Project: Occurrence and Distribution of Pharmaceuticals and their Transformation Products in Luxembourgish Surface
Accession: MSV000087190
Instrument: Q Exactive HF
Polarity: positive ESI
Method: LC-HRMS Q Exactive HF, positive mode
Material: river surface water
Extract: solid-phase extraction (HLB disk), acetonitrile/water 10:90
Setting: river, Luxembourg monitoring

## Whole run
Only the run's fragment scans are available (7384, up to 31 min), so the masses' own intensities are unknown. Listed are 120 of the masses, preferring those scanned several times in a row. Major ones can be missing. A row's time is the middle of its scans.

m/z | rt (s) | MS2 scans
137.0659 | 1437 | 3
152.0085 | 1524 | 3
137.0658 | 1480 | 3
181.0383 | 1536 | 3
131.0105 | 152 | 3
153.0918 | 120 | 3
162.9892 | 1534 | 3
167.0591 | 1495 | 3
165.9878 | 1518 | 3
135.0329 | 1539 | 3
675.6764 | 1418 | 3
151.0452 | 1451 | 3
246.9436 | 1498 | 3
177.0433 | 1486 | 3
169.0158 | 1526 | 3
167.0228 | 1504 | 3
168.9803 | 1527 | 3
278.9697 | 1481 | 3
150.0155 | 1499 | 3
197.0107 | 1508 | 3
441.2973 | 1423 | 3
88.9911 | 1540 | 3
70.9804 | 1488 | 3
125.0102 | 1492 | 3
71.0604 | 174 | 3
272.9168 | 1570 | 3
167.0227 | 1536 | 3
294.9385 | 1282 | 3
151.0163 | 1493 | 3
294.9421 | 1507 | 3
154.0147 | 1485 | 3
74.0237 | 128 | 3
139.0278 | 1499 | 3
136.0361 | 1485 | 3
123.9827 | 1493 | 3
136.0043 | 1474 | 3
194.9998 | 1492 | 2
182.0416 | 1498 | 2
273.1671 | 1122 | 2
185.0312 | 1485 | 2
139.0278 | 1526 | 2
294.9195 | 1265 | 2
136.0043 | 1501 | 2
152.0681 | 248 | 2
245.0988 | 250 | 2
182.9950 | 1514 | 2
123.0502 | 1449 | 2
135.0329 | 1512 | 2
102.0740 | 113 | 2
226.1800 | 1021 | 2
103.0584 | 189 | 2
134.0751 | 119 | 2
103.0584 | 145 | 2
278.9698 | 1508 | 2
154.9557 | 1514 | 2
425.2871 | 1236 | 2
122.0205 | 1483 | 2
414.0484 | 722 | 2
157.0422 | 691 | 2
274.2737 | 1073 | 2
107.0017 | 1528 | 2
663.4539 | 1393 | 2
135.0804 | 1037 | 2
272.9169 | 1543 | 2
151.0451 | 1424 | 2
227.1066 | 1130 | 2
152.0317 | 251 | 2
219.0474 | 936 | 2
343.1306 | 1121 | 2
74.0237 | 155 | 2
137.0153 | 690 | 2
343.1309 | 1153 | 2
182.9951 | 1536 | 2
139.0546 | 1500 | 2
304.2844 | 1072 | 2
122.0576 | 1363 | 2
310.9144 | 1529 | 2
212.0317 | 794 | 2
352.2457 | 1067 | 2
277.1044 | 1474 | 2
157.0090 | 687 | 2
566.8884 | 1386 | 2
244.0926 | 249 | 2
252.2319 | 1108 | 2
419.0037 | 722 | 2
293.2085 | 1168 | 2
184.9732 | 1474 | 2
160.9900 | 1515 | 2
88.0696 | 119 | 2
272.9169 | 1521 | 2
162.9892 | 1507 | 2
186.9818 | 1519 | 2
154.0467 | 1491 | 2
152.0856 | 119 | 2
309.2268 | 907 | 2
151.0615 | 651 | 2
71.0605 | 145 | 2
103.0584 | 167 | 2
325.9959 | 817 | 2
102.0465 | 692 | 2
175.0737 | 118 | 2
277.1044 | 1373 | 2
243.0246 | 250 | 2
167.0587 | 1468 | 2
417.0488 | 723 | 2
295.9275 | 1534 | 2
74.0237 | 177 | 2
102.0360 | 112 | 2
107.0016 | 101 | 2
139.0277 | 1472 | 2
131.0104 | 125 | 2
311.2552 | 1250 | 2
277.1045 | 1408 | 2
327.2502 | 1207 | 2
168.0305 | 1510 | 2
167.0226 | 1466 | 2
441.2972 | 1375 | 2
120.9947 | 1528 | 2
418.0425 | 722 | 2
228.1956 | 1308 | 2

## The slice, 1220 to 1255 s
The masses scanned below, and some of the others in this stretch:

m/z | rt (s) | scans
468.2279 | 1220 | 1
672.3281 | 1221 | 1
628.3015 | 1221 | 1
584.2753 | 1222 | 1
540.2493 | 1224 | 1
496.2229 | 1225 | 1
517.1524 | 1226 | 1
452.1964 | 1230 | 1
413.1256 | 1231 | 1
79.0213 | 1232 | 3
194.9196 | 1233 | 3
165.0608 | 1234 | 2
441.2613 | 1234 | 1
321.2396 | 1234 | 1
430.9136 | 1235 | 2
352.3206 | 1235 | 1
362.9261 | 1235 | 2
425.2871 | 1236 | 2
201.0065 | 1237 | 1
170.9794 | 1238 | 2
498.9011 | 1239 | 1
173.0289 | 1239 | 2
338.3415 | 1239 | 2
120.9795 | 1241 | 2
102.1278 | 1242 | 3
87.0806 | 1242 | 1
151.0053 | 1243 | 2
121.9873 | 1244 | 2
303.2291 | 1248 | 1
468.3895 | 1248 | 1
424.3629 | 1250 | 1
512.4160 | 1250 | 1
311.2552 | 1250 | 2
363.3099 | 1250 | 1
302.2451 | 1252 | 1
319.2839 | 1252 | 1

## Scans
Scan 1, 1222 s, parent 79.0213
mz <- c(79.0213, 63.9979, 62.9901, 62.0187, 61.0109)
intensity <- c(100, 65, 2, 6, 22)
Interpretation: Precursor loses H2O to 61.0109. C2H6OS, seen as [M+H]+; assigned to Dimethyl sulfoxide, C[S+](C)[O-].
Structure candidates for C2H6OS [M+H]+, most likely first: 0.90 Dimethyl sulfoxide, C[S+](C)[O-]; 0.10 something else

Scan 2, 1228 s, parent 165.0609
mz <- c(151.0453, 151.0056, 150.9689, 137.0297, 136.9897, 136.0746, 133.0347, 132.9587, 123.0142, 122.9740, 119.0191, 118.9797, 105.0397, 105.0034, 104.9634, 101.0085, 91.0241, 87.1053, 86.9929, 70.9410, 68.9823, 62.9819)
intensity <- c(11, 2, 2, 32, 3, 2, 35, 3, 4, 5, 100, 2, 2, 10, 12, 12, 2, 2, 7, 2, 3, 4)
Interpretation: Probably not a sample metabolite as such: magnesium adduct ion, MgC4H13O5+.

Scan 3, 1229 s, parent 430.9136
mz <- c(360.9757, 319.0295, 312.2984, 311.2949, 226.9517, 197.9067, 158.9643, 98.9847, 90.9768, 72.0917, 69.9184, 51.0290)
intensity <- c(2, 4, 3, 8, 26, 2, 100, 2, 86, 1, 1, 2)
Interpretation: Reads as salt cluster ion.

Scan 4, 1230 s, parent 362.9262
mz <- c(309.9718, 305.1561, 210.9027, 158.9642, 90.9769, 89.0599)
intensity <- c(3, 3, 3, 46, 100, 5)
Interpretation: Reads as salt cluster ion.

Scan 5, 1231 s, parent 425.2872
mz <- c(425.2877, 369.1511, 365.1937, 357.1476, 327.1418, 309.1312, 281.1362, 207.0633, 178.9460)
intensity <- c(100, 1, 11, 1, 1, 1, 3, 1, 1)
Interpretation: Best ion formula, uncertain: C22H42NaO6+. This ion alone may not settle the call.

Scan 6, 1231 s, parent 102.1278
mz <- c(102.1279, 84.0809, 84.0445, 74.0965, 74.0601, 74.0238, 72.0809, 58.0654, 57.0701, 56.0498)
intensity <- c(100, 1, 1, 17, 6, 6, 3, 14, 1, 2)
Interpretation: Fragments: 74.0965 C4H12N+, 58.0654 C3H8N+. Ion C6H16N+, likely [M+H]+ of C6H15N; structure open. Class: Organonitrogen compounds.
Structure candidates for C6H15N [M+H]+, most likely first: 0.56 Triethylamine, CCN(CC)CC; 0.04 hexylamine, CCCCCCN; 0.40 something else

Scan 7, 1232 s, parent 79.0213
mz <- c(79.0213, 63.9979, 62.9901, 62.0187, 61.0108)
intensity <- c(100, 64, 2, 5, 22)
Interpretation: Precursor loses H2O to 61.0108. C2H6OS, seen as [M+H]+; assigned to Dimethyl sulfoxide, C[S+](C)[O-].
Structure candidates for C2H6OS [M+H]+, most likely first: 0.90 Dimethyl sulfoxide, C[S+](C)[O-]; 0.10 something else

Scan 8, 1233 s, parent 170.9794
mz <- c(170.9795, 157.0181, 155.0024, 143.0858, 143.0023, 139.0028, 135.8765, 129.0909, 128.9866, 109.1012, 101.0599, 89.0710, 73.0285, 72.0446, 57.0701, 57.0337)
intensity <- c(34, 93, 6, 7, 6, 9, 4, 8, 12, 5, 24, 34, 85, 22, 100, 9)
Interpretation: Unassigned.

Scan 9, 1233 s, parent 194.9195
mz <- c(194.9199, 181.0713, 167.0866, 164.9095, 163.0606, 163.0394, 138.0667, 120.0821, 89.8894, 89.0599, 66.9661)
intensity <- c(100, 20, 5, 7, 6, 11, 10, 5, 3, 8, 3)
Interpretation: Precursor loses CH2O to 164.9095.

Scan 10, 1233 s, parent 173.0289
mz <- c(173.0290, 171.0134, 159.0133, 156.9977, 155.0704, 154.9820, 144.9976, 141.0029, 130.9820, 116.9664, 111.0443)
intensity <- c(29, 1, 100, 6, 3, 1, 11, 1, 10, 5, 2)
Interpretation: Precursor loses C2H4 to 144.9976, C3H6 to 130.9820.

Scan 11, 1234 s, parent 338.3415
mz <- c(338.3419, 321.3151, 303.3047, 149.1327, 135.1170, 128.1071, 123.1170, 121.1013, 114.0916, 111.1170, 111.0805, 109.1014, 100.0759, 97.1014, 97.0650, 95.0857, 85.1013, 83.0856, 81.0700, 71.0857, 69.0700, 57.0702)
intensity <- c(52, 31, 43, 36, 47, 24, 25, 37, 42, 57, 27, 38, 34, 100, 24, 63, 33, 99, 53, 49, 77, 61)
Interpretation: Precursor loses NH3 to 321.3151, H2O + NH3 to 303.3047. Ion C22H44NO+, likely [M+H]+ of C22H43NO; structure open. Class: Fatty Acyls.

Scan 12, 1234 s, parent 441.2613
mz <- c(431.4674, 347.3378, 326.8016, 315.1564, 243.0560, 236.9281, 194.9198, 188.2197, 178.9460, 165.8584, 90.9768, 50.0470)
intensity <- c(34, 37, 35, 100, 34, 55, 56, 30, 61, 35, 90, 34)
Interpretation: Best ion formula, uncertain: C22H42KO6+. This ion alone may not settle the call.

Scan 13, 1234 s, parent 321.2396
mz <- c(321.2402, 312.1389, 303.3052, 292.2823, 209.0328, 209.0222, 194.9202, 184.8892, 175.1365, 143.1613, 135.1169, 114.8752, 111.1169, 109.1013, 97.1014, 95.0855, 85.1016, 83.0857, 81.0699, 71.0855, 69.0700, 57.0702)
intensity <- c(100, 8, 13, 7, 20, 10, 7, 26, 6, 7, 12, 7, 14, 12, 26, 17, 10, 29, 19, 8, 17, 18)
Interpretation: Best ion formula, uncertain: C18H34NaO3+. This ion alone may not settle the call.

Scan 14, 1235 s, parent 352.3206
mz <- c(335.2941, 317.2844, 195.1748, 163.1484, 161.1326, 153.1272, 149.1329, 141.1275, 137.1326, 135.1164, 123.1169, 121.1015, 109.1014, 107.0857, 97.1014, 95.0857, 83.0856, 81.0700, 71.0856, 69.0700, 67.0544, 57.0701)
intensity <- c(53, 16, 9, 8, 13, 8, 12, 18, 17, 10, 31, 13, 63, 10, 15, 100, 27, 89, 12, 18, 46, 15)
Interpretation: Precursor loses NH3 to 335.2941, H2O + NH3 to 317.2844. Tentatively the lipid FA 22:3 (C22H38O2, [M+NH4]+).

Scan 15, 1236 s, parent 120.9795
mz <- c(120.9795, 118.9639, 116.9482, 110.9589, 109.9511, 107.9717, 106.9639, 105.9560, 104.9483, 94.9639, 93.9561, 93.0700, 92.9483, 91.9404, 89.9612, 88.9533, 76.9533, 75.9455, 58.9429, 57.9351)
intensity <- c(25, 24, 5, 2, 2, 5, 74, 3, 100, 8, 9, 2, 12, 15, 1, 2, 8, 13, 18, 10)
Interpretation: Reads as inorganic or metal-containing ion.

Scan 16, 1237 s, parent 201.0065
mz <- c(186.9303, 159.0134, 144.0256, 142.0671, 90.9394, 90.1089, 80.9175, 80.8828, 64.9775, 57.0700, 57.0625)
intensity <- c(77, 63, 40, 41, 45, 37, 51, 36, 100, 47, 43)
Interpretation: Reads as inorganic or metal-containing ion. A better scan would help confirm this.

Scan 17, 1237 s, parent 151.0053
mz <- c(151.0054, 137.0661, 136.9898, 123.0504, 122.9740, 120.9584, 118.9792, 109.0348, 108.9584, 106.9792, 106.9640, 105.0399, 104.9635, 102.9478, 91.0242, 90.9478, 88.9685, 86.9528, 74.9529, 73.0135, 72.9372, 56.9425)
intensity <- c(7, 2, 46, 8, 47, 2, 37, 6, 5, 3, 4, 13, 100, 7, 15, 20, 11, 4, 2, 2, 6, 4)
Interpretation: Probably not a sample metabolite as such: iron adduct ion, FeC3H11O3+.

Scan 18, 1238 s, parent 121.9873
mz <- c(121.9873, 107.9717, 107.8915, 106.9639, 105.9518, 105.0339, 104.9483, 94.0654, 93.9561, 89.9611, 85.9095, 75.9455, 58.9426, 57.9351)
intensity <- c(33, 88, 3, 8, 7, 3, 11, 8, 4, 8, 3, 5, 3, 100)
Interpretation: Reads as inorganic or metal-containing ion.

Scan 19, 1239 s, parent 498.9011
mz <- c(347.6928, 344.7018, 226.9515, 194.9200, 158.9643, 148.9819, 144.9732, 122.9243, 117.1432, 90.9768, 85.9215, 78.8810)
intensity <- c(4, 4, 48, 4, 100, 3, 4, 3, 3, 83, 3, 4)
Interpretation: Reads as salt cluster ion.

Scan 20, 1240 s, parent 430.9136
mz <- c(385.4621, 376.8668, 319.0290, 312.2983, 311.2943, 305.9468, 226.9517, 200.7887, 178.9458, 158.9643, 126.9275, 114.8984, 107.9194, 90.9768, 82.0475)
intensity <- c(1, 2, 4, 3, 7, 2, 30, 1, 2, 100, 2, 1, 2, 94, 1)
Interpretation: Reads as salt cluster ion.

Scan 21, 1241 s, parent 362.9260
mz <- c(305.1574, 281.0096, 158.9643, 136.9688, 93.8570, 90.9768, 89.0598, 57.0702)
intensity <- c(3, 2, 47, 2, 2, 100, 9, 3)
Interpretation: Reads as salt cluster ion.

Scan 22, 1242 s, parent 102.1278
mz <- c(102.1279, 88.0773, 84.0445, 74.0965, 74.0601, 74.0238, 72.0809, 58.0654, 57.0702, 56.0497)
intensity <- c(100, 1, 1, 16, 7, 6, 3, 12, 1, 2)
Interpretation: Ion C6H16N+, likely [M+H]+ of C6H15N; structure open. Class: Organonitrogen compounds.
Structure candidates for C6H15N [M+H]+, most likely first: 0.56 Triethylamine, CCN(CC)CC; 0.04 hexylamine, CCCCCCN; 0.40 something else

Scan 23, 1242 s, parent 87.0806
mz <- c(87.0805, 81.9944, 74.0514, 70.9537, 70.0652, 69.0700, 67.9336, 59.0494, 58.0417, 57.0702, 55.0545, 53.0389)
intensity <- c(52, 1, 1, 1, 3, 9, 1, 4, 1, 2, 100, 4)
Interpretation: Ion C5H11O+, likely [M+H]+ of C5H10O; structure open. Class: Organooxygen compounds.
Structure candidates for C5H10O [M+H]+, most likely first: 0.06 Pentanal, CCCCC=O; 0.05 2-Pentanone, CCCC(C)=O; 0.05 Isovaleraldehyde, CC(C)CC=O; 0.84 something else

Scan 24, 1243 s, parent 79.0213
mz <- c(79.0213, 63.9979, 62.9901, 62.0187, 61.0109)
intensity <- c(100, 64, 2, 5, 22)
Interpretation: Precursor loses H2O to 61.0109. C2H6OS, seen as [M+H]+; assigned to Dimethyl sulfoxide, C[S+](C)[O-].
Structure candidates for C2H6OS [M+H]+, most likely first: 0.90 Dimethyl sulfoxide, C[S+](C)[O-]; 0.10 something else

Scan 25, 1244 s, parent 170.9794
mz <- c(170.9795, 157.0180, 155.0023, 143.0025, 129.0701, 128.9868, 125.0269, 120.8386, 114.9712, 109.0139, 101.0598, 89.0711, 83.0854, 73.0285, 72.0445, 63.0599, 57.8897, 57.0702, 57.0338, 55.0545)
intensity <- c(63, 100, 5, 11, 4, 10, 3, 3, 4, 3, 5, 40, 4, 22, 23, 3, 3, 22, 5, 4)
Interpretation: Unassigned.

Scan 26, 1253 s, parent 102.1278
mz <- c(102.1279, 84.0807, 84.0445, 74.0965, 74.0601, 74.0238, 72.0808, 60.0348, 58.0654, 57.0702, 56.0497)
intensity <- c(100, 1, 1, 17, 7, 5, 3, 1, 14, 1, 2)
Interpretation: Ion C6H16N+, likely [M+H]+ of C6H15N; structure open. Class: Organonitrogen compounds.
Structure candidates for C6H15N [M+H]+, most likely first: 0.56 Triethylamine, CCN(CC)CC; 0.04 hexylamine, CCCCCCN; 0.40 something else

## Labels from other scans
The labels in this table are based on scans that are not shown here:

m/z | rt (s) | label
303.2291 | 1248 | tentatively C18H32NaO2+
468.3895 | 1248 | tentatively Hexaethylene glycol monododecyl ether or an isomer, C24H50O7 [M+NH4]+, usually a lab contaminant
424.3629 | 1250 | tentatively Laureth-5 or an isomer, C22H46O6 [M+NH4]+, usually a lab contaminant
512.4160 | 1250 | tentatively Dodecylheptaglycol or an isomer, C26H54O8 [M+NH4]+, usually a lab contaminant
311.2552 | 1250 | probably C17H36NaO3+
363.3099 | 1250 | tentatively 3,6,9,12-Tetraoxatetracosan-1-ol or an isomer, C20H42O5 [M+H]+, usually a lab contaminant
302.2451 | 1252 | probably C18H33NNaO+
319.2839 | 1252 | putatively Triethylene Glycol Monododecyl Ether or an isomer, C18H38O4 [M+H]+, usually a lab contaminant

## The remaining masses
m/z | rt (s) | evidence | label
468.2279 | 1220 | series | likely a PEG-type polymer or detergent, in a series with steps of C2H4O
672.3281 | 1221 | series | likely a PEG-type polymer or detergent, in a series with steps of C2H4O
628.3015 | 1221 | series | likely a PEG-type polymer or detergent, in a series with steps of C2H4O
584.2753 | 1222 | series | likely a PEG-type polymer or detergent, in a series with steps of C2H4O
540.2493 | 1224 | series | likely a PEG-type polymer or detergent, in a series with steps of C2H4O
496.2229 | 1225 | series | likely a PEG-type polymer or detergent, in a series with steps of C2H4O
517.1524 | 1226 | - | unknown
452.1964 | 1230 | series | likely a PEG-type polymer or detergent, in a series with steps of C2H4O
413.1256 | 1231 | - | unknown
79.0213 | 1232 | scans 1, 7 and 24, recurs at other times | Dimethyl sulfoxide, C2H6OS [M+H]+, usually a lab contaminant (perhaps background, or a peak's tail)
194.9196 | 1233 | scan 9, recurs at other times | unknown (perhaps background, or a peak's tail)
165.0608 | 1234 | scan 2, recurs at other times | probably a magnesium adduct ion (perhaps background, or a peak's tail)
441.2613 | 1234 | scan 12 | tentatively C22H42KO6+
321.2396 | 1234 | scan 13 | tentatively C18H34NaO3+
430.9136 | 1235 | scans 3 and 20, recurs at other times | probably a salt cluster ion (perhaps background, or a peak's tail)
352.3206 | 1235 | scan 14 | tentatively FA 22:3, C22H38O2 [M+NH4]+
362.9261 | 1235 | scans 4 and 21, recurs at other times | probably a salt cluster ion (perhaps background, or a peak's tail)
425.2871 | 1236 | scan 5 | tentatively C22H42NaO6+
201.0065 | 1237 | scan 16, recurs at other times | probably an inorganic or metal-containing ion (perhaps background, or a peak's tail)
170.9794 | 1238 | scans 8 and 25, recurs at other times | unknown (perhaps background, or a peak's tail)
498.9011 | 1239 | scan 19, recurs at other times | probably a salt cluster ion (perhaps background, or a peak's tail)
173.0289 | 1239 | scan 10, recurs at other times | unknown (perhaps background, or a peak's tail)
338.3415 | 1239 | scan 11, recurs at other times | probably C22H43NO [M+H]+ (perhaps background, or a peak's tail)
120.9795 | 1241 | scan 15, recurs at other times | probably an inorganic or metal-containing ion (perhaps background, or a peak's tail)
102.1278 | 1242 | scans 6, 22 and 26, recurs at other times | probably C6H15N [M+H]+ (perhaps background, or a peak's tail)
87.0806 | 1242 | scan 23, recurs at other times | probably C5H10O [M+H]+ (perhaps background, or a peak's tail)
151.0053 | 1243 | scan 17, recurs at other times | probably an iron adduct ion (perhaps background, or a peak's tail)
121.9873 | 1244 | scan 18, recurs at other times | probably an inorganic or metal-containing ion (perhaps background, or a peak's tail)